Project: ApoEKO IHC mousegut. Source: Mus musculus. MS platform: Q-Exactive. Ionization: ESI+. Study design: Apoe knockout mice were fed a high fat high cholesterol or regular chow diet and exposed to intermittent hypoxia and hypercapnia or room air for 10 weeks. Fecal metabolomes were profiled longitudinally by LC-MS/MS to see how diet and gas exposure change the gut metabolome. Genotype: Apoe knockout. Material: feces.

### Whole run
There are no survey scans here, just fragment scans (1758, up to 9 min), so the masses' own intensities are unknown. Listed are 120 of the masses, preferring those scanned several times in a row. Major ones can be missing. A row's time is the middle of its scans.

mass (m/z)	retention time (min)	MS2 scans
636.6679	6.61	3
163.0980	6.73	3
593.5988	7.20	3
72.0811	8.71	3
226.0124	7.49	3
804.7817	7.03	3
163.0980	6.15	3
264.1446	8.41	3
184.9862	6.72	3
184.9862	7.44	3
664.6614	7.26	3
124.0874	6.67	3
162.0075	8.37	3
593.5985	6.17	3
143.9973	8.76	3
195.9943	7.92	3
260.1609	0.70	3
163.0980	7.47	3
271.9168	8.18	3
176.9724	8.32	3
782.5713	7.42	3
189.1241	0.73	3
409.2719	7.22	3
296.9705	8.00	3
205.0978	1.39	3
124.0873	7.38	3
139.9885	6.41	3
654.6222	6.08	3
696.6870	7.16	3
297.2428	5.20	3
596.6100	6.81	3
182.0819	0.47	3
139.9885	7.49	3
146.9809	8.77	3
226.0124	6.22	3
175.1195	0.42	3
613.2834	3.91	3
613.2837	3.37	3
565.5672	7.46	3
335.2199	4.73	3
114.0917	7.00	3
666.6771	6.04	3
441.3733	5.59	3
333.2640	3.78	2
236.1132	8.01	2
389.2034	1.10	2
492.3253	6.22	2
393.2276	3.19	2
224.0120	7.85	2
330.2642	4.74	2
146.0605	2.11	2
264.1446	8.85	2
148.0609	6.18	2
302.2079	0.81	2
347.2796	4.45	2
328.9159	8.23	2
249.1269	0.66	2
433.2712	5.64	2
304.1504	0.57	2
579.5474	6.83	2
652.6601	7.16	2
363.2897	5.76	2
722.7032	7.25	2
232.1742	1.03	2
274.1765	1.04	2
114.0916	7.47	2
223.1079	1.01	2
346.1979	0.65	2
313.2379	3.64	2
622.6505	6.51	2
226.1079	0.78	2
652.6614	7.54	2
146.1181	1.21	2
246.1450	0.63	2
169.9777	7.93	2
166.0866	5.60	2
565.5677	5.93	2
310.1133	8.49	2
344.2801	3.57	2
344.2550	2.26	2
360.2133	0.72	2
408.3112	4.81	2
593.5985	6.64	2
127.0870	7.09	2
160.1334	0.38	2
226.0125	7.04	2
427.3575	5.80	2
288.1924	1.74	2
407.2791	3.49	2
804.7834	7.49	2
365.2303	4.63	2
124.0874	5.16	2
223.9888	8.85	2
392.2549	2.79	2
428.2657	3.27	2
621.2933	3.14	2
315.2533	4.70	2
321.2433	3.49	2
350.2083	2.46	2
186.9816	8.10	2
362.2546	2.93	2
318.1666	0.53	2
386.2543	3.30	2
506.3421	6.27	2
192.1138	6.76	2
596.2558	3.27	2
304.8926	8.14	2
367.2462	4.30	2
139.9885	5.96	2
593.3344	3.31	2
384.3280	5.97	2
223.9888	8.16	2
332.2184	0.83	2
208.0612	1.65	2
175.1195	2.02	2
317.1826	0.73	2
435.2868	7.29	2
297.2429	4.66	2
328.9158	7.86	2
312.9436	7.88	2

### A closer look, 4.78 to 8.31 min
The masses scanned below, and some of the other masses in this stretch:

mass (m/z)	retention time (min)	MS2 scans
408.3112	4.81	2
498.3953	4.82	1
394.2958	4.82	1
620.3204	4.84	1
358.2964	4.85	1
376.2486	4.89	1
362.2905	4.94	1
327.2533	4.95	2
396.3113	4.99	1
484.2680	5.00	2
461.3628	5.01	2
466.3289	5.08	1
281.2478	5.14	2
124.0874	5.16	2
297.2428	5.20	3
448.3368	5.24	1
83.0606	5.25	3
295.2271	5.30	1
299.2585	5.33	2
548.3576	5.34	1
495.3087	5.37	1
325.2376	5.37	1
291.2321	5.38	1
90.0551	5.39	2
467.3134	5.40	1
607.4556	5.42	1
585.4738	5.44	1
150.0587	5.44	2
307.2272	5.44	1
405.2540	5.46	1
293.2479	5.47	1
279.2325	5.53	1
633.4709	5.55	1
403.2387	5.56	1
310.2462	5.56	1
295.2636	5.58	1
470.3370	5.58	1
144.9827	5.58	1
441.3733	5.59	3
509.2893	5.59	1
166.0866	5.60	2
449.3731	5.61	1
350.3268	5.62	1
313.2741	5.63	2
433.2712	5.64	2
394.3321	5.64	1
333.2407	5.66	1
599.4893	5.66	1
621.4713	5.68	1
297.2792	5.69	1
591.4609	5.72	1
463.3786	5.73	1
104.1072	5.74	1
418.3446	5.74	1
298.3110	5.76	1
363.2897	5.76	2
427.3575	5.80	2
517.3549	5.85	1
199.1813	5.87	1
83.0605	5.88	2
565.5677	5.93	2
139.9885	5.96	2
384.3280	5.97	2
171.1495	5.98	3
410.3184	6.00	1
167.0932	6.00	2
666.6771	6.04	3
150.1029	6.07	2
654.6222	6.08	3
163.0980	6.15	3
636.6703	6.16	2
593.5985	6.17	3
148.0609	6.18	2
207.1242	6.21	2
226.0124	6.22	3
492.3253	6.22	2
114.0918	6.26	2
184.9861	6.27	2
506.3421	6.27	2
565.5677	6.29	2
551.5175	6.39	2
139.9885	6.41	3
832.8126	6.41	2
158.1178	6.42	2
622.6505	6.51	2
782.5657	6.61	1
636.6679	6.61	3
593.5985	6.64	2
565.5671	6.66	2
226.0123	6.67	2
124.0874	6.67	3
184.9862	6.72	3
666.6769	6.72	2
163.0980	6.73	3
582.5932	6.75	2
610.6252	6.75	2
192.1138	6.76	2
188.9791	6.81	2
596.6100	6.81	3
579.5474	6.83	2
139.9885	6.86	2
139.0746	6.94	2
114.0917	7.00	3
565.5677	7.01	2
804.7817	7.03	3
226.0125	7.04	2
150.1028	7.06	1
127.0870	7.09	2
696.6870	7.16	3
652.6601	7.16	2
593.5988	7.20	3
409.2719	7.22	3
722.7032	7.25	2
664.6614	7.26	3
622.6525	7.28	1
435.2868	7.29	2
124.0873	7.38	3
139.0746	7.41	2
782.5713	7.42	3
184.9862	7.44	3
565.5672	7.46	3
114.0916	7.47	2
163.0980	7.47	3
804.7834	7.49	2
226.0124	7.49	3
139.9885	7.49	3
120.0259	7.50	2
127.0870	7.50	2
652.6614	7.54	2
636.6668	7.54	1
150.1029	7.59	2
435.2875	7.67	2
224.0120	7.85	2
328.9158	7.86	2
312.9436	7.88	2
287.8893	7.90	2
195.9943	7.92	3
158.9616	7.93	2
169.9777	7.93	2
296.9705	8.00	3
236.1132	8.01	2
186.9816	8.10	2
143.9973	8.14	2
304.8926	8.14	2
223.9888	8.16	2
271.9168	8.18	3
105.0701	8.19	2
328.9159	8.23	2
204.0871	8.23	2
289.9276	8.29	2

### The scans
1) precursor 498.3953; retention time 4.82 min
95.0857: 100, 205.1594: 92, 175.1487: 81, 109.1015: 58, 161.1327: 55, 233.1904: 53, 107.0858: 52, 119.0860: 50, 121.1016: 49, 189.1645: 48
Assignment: Ion formula C32H52NO3+; adduct and structure open. Confidence 0.97.

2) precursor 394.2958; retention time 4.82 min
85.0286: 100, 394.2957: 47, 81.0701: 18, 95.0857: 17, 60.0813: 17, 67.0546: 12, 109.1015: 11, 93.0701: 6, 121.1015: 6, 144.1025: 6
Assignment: Level 3: CAR 16:3 | C23H39NO4 | [M+H]+. The chain is known only by its carbons and double bonds.

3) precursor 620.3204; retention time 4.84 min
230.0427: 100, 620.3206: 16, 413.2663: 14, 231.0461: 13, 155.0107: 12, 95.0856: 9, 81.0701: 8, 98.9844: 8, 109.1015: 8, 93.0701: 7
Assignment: Candidate ion formulas, none certain: C29H51NO11P+ 0.70; C34H47NNaO8+ 0.09. Top candidate: [M+H]+ of C29H50NO11P. If C29H51NO11P+: peaks explained: 413.2663 C19H42O7P+, 230.0427 C5H13NO7P+. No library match.

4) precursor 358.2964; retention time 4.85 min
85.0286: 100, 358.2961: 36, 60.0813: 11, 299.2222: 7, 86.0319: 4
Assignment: Level 3: CAR 13:0 | C20H39NO4 | [M+H]+.

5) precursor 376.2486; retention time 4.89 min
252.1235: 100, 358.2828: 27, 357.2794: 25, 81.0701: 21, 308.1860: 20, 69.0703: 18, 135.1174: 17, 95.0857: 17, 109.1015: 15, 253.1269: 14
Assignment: Losses from the precursor: C5H8 to 308.1860. Ion formula C22H34NO4+; adduct and structure open. A better scan would help confirm this. Confidence 0.95.

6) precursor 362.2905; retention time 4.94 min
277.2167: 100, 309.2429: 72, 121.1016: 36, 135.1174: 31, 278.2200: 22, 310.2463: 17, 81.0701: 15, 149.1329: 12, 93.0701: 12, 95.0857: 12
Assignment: A weak lead: FA 18:1;O3 methyl ester, C19H36O5, [M+NH4]+. Confidence 0.68.

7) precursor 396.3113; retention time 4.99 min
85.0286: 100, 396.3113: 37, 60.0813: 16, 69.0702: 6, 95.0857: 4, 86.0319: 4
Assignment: Peaks explained: 85.0286 C4H5O2+, 69.0702 C5H9+, 60.0813 C3H10N+. Ion formula C23H42NO4+; adduct and structure open. Confidence 1.00. Likely class: Fatty Acyls.

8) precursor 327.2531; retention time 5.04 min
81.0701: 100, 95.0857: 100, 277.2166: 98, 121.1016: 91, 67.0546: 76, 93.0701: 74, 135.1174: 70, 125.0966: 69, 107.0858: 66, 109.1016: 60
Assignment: Elutes with scan 6, and the two masses fit one molecule, C19H36O5, as [M+NH4]+ there and [M+H-H2O]+ here. The ion is then C19H35O4+.

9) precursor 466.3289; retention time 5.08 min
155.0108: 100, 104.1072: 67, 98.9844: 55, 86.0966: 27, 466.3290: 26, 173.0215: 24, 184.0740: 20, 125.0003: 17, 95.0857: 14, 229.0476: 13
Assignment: A weak lead: LPC O-15:1, C23H48NO6P, [M+H]+. Confidence 0.57.

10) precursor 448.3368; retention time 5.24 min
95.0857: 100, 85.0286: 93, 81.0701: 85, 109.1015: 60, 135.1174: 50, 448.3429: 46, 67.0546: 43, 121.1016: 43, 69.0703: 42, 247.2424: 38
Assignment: Fragments with one fitting formula: 135.1174 C10H15+, 109.1015 C8H13+, 95.0857 C7H11+, 85.0286 C4H5O2+, 81.0701 C6H9+. Formula: undetermined. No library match.

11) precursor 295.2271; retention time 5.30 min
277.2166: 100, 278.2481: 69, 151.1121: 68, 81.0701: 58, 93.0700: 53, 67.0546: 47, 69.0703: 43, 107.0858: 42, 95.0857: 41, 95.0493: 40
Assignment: Likely formula C18H30O3 ([M+H]+, ion C18H31O3+). Confidence 0.88. Likely class: Fatty Acyls.

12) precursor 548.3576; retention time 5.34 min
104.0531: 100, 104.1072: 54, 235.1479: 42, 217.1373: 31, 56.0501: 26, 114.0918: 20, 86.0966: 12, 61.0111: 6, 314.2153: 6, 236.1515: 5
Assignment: Fragments with one fitting formula: 114.0918 C6H12NO+, 104.1072 C5H14NO+, 86.0966 C5H12N+, 56.0501 C3H6N+. Formula: undetermined. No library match.

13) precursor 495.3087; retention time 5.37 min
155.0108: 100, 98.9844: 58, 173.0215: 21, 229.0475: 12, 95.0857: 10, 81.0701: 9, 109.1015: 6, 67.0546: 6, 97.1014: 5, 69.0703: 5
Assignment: Likely formula C24H47O8P ([M+H]+, ion C24H48O8P+). Confidence 0.99. Likely class: Glycerophospholipids.

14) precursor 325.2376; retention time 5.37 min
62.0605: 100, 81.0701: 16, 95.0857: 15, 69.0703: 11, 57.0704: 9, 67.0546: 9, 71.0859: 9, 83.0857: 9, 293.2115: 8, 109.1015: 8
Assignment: Ion formula C19H33O4+; adduct and structure open. A better scan would help confirm this. Much of the strong signal is not assigned to this ion.

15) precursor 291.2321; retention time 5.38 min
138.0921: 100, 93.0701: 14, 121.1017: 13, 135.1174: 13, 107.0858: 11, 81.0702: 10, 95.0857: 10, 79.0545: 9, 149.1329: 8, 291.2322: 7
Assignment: Ion formula C19H31O2+; adduct and structure open. Much of the strong signal is not assigned to this ion.

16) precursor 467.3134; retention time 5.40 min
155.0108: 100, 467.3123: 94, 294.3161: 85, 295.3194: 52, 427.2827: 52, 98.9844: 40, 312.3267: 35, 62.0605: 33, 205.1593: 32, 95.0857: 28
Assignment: Fragments with one fitting formula: 95.0857 C7H11+, 62.0605 C2H8NO+. Formula: undetermined. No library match.

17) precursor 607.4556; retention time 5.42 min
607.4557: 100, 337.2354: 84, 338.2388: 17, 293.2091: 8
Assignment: Best ion formula, uncertain: C34H64NaO7+.

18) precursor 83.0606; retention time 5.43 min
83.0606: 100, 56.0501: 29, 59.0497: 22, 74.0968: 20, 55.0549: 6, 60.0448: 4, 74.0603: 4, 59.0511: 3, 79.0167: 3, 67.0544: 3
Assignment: Losses from the precursor: HCN to 56.0501. [M+H]+ of C4H6N2; best candidate, uncertain: Fomepizole, Cc1cn[nH]c1.

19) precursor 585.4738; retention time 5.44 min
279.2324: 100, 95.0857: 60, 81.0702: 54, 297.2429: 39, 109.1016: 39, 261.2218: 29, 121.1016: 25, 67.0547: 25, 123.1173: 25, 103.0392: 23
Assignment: Best ion formula, uncertain: C34H65O7+.

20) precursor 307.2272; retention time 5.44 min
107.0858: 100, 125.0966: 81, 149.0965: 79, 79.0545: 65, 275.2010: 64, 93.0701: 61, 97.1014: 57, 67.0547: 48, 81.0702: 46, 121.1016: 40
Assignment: Losses from the precursor: CH4O to 275.2010. A weak lead: FA 18:4;O methyl ester, C19H30O3, [M+H]+. Confidence 0.50.

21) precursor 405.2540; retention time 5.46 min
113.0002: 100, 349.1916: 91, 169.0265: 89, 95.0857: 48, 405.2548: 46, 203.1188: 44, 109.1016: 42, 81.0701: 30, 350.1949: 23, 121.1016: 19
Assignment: Losses from the precursor: C4H8 to 349.1916. Fragments with one fitting formula: 121.1016 C9H13+, 109.1016 C8H13+, 95.0857 C7H11+, 81.0701 C6H9+. Formula: undetermined. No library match.

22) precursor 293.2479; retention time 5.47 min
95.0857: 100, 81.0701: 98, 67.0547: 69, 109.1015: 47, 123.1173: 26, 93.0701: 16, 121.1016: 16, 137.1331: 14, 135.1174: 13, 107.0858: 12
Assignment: A weak lead: FA 18:3 methyl ester, C19H32O2, [M+H]+. Confidence 0.50.

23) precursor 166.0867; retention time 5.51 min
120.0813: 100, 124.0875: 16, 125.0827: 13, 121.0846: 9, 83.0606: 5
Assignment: Losses from the precursor: CH2O2 to 120.0813. Likely Phenylalanine, NC(Cc1ccccc1)C(=O)O (C9H11NO2, [M+H]+). Confidence 0.90. Likely class: Carboxylic acids and derivatives.
Possible structures for C9H11NO2 [M+H]+ (probability): 90% Phenylalanine, NC(Cc1ccccc1)C(=O)O | 10% not listed

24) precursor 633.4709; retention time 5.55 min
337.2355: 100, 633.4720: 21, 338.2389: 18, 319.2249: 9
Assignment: Assigned ions: 337.2355 C18H34NaO4+, 319.2249 C18H32NaO3+. Likely formula C36H66O7 ([M+Na]+, ion C36H66NaO7+). Confidence 0.71.
Possible structures for C36H66O7 [M+Na]+ (probability): 6% CCCCCC=CCC(O)C(O)CCCCCCCC(=O)OC(CCCCCCCC(=O)O)C(O)CC=CCCCCC (in silico) | 3% CCCCCC=CCC(O)C(O)CCCCCCCC(=O)OC(CC=CCCCCC)C(O)CCCCCCCC(=O)O (in silico) | 3% CCCCCCC(O)CC=CCCCCCCC(O)C(=O)OC(CCCCCCC=CCC(O)CCCCCC)C(=O)O (in silico) | 88% not listed

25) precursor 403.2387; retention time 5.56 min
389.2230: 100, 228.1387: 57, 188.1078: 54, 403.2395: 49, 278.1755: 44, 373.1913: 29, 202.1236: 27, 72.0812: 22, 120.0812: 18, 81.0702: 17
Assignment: Fragments with one fitting formula: 120.0812 C8H10N+, 81.0702 C6H9+, 72.0812 C4H10N+. Candidate ion formulas, none certain: C26H31N2O2+ 0.49. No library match.

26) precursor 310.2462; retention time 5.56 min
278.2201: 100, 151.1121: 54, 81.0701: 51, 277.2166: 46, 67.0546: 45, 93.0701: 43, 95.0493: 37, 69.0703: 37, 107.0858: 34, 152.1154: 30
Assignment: Losses from the precursor: CH4O to 278.2201. Ion formula C19H33O3+; adduct and structure open. The selected precursor is its M+1 isotope peak. Confidence 0.94.

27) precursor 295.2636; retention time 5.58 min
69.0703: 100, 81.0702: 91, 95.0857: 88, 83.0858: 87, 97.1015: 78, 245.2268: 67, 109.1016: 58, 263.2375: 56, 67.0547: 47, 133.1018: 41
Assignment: Losses from the precursor: CH4O to 263.2375. Fragment formulas: 95.0857 C7H11+, 83.0858 C6H11+, 81.0702 C6H9+, 69.0703 C5H9+. A weak lead: FA 18:1;O methyl ester, C19H36O3, [M+H-H2O]+. Confidence 0.66.

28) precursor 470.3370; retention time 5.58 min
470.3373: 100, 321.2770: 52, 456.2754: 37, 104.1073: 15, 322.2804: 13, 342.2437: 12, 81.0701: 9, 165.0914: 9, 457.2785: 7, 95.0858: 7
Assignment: Fragments with one fitting formula: 104.1073 C5H14NO+, 95.0858 C7H11+, 81.0701 C6H9+. Formula: undetermined. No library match.

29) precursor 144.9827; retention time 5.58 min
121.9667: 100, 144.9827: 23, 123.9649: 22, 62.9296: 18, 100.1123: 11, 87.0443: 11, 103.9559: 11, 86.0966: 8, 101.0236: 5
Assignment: Likely inorganic or metal-containing ion. Confidence 0.80.

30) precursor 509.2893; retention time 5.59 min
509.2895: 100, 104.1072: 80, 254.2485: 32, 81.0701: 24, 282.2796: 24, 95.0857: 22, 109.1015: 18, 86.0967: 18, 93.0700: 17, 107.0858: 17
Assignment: Fragments with one fitting formula: 109.1015 C8H13+, 104.1072 C5H14NO+, 95.0857 C7H11+, 86.0967 C5H12N+, 81.0701 C6H9+. Formula: undetermined. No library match.

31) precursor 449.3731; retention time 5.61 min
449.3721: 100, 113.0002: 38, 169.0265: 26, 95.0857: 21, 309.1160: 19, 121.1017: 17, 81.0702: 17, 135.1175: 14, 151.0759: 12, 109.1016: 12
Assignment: Fragments with one fitting formula: 135.1175 C10H15+, 121.1017 C9H13+, 109.1016 C8H13+, 95.0857 C7H11+, 81.0702 C6H9+. Formula: undetermined. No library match.

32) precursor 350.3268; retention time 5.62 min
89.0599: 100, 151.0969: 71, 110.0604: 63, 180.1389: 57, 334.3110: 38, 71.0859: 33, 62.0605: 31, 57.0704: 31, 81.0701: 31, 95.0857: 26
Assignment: Best ion formula, uncertain: C19H44NO4+. Confidence 0.73.

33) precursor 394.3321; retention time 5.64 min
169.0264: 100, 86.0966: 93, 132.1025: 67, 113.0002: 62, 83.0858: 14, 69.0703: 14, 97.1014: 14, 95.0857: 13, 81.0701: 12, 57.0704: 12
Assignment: Best ion formula, uncertain: C24H44NO3+. Confidence 0.79. Likely class: Carboxylic acids and derivatives.

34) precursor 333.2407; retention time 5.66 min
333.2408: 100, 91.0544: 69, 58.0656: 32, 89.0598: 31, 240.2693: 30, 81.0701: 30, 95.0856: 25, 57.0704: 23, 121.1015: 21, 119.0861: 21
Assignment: A weak lead: FA 18:2;O methyl ester, C19H34O3, [M+Na]+. Another ion of the same compound would help confirm this. Confidence 0.59.

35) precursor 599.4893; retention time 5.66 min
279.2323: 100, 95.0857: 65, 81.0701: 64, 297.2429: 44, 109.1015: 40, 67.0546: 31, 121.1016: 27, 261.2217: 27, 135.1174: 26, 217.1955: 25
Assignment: Best ion formula, uncertain: C35H67O7+.

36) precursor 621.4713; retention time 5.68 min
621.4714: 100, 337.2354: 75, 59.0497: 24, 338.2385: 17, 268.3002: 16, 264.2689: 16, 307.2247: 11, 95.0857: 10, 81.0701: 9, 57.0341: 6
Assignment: Best ion formula, uncertain: C35H66NaO7+.

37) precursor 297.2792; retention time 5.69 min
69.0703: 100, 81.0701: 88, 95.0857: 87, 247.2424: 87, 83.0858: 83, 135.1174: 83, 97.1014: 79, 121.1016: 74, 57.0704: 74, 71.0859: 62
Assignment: A weak lead: FA 18:1 methyl ester, C19H36O2, [M+H]+. Confidence 0.65.

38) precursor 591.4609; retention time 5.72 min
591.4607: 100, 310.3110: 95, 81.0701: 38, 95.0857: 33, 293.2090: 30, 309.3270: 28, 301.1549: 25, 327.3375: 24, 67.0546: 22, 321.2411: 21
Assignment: Likely formula C34H64O6 ([M+Na]+, ion C34H64NaO6+). Another ion of the same compound would help confirm this. Confidence 0.79.

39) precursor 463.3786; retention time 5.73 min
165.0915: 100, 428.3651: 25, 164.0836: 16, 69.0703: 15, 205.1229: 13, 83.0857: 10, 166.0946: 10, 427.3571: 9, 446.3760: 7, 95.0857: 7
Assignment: Fragment formulas: 427.3571 C29H47O2+, 205.1229 C13H17O2+, 165.0915 C10H13O2+, 95.0857 C7H11+, 83.0857 C6H11+, 69.0703 C5H9+. Tentatively Cc1c(C)c2c(c(C)c1O)CCC(C)(CCCC(C)CCCC(C)(O)CCCC(C)(C)O)O2 or a related isomer (C29H50O4, [M+H]+). Confidence 0.51. Likely class: Prenol lipids.
Possible structures for C29H50O4 [M+H]+ (probability): 15% Cc1c(C)c2c(c(C)c1O)CCC(C)(CCCC(C)CCCC(C)(O)CCCC(C)(C)O)O2 | 5% Cc1c(C)c2c(c(C)c1O)CCC(C)(CCCC(C)CC(O)CC(C)CCCC(C)(C)O)O2 | 80% not listed

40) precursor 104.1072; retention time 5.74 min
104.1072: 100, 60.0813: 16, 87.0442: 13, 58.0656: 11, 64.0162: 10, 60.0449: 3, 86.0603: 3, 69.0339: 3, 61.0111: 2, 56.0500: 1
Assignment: Losses from the precursor: C2H6O to 58.0656. [M]+ of C5H14NO; best candidate, uncertain: Choline, C[N+](C)(C)CCO.

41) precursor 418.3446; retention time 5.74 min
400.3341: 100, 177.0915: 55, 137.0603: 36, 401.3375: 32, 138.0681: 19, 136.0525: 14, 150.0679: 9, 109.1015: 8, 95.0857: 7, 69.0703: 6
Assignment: Losses from the precursor: H2O to 400.3341. Fragments with one fitting formula: 137.0603 C8H9O2+, 109.1015 C8H13+, 95.0857 C7H11+, 69.0703 C5H9+. Candidate ion formulas, none certain: C25H44N3O2+ 0.59; C24H49ClNO2+ 0.08. Top candidate: [M+H]+ of C25H43N3O2. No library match.

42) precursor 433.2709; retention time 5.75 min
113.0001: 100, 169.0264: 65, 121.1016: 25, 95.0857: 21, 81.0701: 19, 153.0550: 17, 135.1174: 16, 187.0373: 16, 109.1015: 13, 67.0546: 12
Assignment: Likely formula C22H41O6P ([M+H]+, ion C22H42O6P+). Confidence 0.85.
Possible structures (probability): 26% CCCCCCCCC=CCCCCCCCC(=O)OCC1COP(=O)(OC)O1 as [M+H]+ | 9% CCCCCC=CCC=CCCCCCCC=COCC(O)COP(=O)(O)OC as [M+H]+ (in silico) | 3% CCCCCCCCC=CCCCCCCCC(=O)OCC(O)COP(=O)(O)OC as [M+H-H2O]+ | 62% not listed

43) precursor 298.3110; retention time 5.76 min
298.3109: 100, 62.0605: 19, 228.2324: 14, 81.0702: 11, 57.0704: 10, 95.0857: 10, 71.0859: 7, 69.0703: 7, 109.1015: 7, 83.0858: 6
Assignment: Best ion formula, uncertain: C19H40NO+. Confidence 0.90.

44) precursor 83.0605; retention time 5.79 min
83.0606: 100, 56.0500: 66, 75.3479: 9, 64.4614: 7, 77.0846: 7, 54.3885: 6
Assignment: Losses from the precursor: HCN to 56.0500. Likely formula C4H6N2 ([M+H]+, ion C4H7N2+). Confidence 0.90. Likely class: Azoles. A better scan would help confirm this.
Possible structures for C4H6N2 [M+H]+ (probability): 47% Fomepizole, Cc1cn[nH]c1 | 5% 4-methylimidazole, Cc1cnc[nH]1 | 3% N-methylpyrazole, Cn1cccn1 | 45% not listed

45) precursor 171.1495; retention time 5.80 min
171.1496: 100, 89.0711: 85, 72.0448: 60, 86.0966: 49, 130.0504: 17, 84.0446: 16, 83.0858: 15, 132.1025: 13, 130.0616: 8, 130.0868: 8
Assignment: Likely formula C9H18N2O ([M+H]+, ion C9H19N2O+). Confidence 0.89.
Possible structures for C9H18N2O [M+H]+ (probability): 45% 3-Cyclohexyl-1,1-dimethylurea, CN(C)C(=O)NC1CCCCC1 | 55% not listed

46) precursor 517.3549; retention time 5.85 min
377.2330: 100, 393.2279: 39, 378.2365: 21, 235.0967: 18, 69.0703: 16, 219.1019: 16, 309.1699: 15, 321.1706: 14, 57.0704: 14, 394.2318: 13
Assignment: Likely formula C31H48O6 ([M+H]+, ion C31H49O6+). Confidence 0.85.

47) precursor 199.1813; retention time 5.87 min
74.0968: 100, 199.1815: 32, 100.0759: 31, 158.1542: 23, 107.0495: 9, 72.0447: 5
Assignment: Likely formula C11H22N2O ([M+H]+, ion C11H23N2O+). Confidence 0.87. Likely class: Organic carbonic acids and derivatives.
Possible structures for C11H22N2O [M+H]+ (probability): 36% 3-cyclohexyl-1,1-diethylurea, CCN(CC)C(=O)NC1CCCCC1 | 4% 1,1-diethyl-3-(1-methylcyclopentyl)urea, CCN(CC)C(=O)NC1(C)CCCC1 | 60% not listed

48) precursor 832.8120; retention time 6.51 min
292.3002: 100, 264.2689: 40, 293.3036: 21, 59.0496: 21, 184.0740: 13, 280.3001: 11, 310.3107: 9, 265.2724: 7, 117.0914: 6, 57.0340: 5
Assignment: Fragments with one fitting formula: 117.0914 C6H13O2+, 59.0496 C3H7O+, 57.0340 C3H5O+. Formula: undetermined. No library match.

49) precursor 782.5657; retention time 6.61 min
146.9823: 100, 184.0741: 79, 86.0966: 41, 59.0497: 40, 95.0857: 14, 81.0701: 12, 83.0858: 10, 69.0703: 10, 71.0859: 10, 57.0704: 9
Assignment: Best ion formula, uncertain: C42H82NNaO8P+. Confidence 0.64. Likely class: Glycerophospholipids.

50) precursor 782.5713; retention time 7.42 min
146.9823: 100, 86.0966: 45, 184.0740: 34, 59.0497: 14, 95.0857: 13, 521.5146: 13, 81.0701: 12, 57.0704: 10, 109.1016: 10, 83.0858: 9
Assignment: Peaks explained: 146.9823 C2H5NaO4P+, 95.0857 C7H11+, 86.0966 C5H12N+, 59.0497 C3H7O+. Likely formula C42H82NO8P ([M+Na]+, ion C42H82NNaO8P+). Confidence 0.71.

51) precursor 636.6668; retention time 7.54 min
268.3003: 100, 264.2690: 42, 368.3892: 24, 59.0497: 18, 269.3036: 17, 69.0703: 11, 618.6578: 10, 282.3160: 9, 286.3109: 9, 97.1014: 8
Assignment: Losses from the precursor: H2O to 618.6578. Best ion formula, uncertain: C42H86NO2+. A better scan would help confirm this. Confidence 0.83.
Possible structures for C42H85NO2 [M+H]+ (probability): 41% N-[(2S,3R)-3-hydroxyoctadecan-2-yl]tetracosanamide, CCCCCCCCCCCCCCCCCCCCCCCC(=O)NC(C)C(O)CCCCCCCCCCCCCCC | 5% N-(1-hydroxyoctadecan-2-yl)tetracosanamide, CCCCCCCCCCCCCCCCCCCCCCCC(=O)NC(CO)CCCCCCCCCCCCCCCC | 54% not listed

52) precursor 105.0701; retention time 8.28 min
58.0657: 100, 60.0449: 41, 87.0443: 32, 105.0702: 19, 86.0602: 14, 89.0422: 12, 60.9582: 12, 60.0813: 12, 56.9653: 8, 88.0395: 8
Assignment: Best ion formula, uncertain: C8H9+. May be an in-source fragment. Much of the strong signal is not assigned to this ion.

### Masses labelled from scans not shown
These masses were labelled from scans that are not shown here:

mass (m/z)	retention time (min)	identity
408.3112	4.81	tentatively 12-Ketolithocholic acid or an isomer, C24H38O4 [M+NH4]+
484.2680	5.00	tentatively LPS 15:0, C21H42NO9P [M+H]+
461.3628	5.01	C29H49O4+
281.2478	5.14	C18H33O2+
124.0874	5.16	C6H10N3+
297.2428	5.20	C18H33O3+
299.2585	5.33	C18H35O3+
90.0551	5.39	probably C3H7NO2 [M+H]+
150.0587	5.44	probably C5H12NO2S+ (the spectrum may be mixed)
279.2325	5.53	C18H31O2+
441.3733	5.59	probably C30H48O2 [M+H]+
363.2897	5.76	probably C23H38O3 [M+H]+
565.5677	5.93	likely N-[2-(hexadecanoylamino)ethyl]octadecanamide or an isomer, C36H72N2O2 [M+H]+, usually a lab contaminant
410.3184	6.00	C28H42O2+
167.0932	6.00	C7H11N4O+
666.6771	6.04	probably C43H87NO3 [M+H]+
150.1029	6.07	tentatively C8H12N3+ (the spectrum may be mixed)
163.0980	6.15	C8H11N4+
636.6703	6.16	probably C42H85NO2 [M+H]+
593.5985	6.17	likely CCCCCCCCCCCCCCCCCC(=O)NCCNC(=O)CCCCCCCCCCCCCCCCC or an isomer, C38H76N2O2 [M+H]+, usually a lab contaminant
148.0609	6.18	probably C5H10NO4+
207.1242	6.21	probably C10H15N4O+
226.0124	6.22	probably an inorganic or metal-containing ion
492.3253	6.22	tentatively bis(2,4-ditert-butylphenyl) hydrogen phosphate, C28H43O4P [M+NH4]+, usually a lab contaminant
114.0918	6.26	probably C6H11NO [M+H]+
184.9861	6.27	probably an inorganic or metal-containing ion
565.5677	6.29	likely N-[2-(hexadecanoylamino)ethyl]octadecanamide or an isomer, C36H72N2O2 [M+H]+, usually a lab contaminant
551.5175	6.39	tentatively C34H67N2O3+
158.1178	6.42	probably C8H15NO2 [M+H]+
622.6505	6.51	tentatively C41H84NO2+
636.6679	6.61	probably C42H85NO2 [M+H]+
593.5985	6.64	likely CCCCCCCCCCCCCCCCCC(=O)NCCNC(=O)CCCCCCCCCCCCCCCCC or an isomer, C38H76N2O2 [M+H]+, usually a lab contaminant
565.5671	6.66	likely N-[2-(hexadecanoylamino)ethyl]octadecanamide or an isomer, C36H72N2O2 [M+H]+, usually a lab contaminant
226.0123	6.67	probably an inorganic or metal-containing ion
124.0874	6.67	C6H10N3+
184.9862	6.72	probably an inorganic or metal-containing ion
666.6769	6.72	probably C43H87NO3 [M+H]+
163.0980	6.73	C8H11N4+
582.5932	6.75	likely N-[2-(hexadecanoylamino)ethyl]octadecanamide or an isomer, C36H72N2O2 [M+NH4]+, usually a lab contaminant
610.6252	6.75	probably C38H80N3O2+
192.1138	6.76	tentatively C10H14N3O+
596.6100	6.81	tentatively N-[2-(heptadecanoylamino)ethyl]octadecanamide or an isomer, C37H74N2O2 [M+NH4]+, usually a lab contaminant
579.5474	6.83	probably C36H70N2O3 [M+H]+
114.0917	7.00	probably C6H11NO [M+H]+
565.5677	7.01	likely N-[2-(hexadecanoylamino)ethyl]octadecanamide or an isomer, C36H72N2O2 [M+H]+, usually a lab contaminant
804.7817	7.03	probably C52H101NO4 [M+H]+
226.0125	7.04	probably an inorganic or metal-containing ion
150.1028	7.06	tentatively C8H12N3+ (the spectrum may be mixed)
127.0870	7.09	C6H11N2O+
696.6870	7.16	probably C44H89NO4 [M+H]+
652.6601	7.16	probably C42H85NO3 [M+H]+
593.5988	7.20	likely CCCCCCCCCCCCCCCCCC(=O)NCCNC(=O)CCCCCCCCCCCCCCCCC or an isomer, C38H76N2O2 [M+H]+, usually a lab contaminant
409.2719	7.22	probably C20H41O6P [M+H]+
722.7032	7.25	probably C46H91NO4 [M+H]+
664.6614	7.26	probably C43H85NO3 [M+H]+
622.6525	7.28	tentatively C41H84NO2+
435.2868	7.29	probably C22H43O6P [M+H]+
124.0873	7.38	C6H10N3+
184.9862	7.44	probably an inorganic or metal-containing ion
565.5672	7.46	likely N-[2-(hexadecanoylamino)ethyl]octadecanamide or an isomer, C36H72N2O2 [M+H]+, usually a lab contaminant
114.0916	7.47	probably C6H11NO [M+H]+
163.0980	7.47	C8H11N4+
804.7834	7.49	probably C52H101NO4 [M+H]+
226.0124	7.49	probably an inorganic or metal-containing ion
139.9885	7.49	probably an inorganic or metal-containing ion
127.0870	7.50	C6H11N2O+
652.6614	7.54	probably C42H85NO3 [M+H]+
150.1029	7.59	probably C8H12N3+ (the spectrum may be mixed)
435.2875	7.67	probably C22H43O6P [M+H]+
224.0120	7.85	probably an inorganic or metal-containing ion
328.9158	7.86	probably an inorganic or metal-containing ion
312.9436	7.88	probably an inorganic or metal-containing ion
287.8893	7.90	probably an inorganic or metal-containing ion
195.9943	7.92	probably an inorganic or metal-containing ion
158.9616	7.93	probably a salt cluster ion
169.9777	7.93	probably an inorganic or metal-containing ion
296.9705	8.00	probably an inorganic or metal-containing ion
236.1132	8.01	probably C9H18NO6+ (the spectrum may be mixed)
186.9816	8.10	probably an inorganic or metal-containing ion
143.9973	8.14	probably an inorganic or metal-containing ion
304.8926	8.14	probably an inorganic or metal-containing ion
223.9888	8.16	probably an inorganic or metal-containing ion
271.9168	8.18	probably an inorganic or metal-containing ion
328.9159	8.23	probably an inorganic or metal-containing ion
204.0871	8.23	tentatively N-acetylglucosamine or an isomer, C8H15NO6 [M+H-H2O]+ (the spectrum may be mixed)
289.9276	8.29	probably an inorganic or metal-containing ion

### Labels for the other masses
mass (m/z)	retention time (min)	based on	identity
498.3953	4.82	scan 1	C32H52NO3+
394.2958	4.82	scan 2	CAR 16:3, C23H39NO4 [M+H]+
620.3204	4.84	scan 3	not assigned
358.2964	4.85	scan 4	CAR 13:0, C20H39NO4 [M+H]+
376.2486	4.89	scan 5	probably C22H34NO4+
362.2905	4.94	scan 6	tentatively FA 18:1;O3 methyl ester, C19H36O5 [M+NH4]+
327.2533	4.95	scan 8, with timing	probably [M+H-H2O]+ of the molecule that gives 362.2905 (tentatively FA 18:1;O3 methyl ester)
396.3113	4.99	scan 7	C23H42NO4+
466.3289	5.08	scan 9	tentatively LPC O-15:1, C23H48NO6P [M+H]+
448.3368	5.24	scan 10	not assigned
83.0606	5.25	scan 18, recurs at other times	tentatively Fomepizole, C4H6N2 [M+H]+ (perhaps background, or a peak's tail)
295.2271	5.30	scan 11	probably C18H30O3 [M+H]+
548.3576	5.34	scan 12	not assigned
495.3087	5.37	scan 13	probably C24H47O8P [M+H]+
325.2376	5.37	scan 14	probably C19H33O4+ (the spectrum may be mixed)
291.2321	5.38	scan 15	probably C19H31O2+ (the spectrum may be mixed)
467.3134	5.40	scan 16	not assigned
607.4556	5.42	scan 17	tentatively C34H64NaO7+
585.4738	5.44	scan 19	tentatively C34H65O7+
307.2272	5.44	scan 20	tentatively FA 18:4;O methyl ester, C19H30O3 [M+H]+
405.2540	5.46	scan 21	not assigned
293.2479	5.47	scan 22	tentatively FA 18:3 methyl ester, C19H32O2 [M+H]+
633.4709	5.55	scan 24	probably C36H66O7 [M+Na]+
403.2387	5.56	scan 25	not assigned
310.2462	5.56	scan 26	perhaps an isotope peak of C19H33O3+
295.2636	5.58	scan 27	tentatively FA 18:1;O methyl ester, C19H36O3 [M+H-H2O]+
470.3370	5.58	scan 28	not assigned
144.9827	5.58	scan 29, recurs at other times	probably an inorganic or metal-containing ion (perhaps background, or a peak's tail)
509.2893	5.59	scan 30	not assigned
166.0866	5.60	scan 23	likely Phenylalanine, C9H11NO2 [M+H]+
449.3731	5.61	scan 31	not assigned
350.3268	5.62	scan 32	tentatively C19H44NO4+
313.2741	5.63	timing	probably [M+H]+ of the molecule that gives 295.2636 (tentatively FA 18:1;O methyl ester)
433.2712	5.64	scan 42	probably C22H41O6P [M+H]+
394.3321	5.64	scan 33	tentatively C24H44NO3+
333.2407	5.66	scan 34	tentatively FA 18:2;O methyl ester, C19H34O3 [M+Na]+
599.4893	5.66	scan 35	tentatively C35H67O7+
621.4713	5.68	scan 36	tentatively C35H66NaO7+
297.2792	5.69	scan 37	tentatively FA 18:1 methyl ester, C19H36O2 [M+H]+
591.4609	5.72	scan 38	probably C34H64O6 [M+Na]+
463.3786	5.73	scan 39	tentatively Cc1c(C)c2c(c(C)c1O)CCC(C)(CCCC(C)CCCC(C)(O)CCCC(C)(C)O)O2 or an isomer, C29H50O4 [M+H]+
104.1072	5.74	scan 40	tentatively Choline, C5H14NO [M]+
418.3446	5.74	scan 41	not assigned
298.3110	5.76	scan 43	tentatively C19H40NO+
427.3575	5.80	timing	probably [M+H-2H2O]+ of the molecule that gives 463.3786 (C29H50O4)
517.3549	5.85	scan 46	probably C31H48O6 [M+H]+
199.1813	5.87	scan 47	probably C11H22N2O [M+H]+
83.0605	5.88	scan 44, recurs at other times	probably C4H6N2 [M+H]+ (perhaps background, or a peak's tail)
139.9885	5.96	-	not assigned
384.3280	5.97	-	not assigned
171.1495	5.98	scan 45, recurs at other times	probably C9H18N2O [M+H]+ (perhaps background, or a peak's tail)
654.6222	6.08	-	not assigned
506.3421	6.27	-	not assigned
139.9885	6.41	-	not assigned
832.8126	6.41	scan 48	not assigned
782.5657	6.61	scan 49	tentatively C42H82NNaO8P+
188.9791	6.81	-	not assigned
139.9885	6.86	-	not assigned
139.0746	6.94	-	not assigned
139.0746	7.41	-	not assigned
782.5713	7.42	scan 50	probably C42H82NO8P [M+Na]+
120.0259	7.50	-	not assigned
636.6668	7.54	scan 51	tentatively C42H86NO2+
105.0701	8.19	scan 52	tentatively C8H9+ (the spectrum may be mixed)

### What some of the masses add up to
- At 4.94 min, 2 masses probably come from one molecule, tentatively FA 18:1;O3 methyl ester (C19H36O5): 362.2905 [M+NH4]+ and 327.2533 [M+H-H2O]+.
- At 5.58 min, 2 masses probably come from one molecule, tentatively FA 18:1;O methyl ester (C19H36O3): 295.2636 [M+H-H2O]+ and 313.2741 [M+H]+.
- At 5.73 min, 2 masses probably come from one molecule, tentatively Cc1c(C)c2c(c(C)c1O)CCC(C)(CCCC(C)CCCC(C)(O)CCCC(C)(C)O)O2 or an isomer (C29H50O4): 463.3786 [M+H]+ and 427.3575 [M+H-2H2O]+.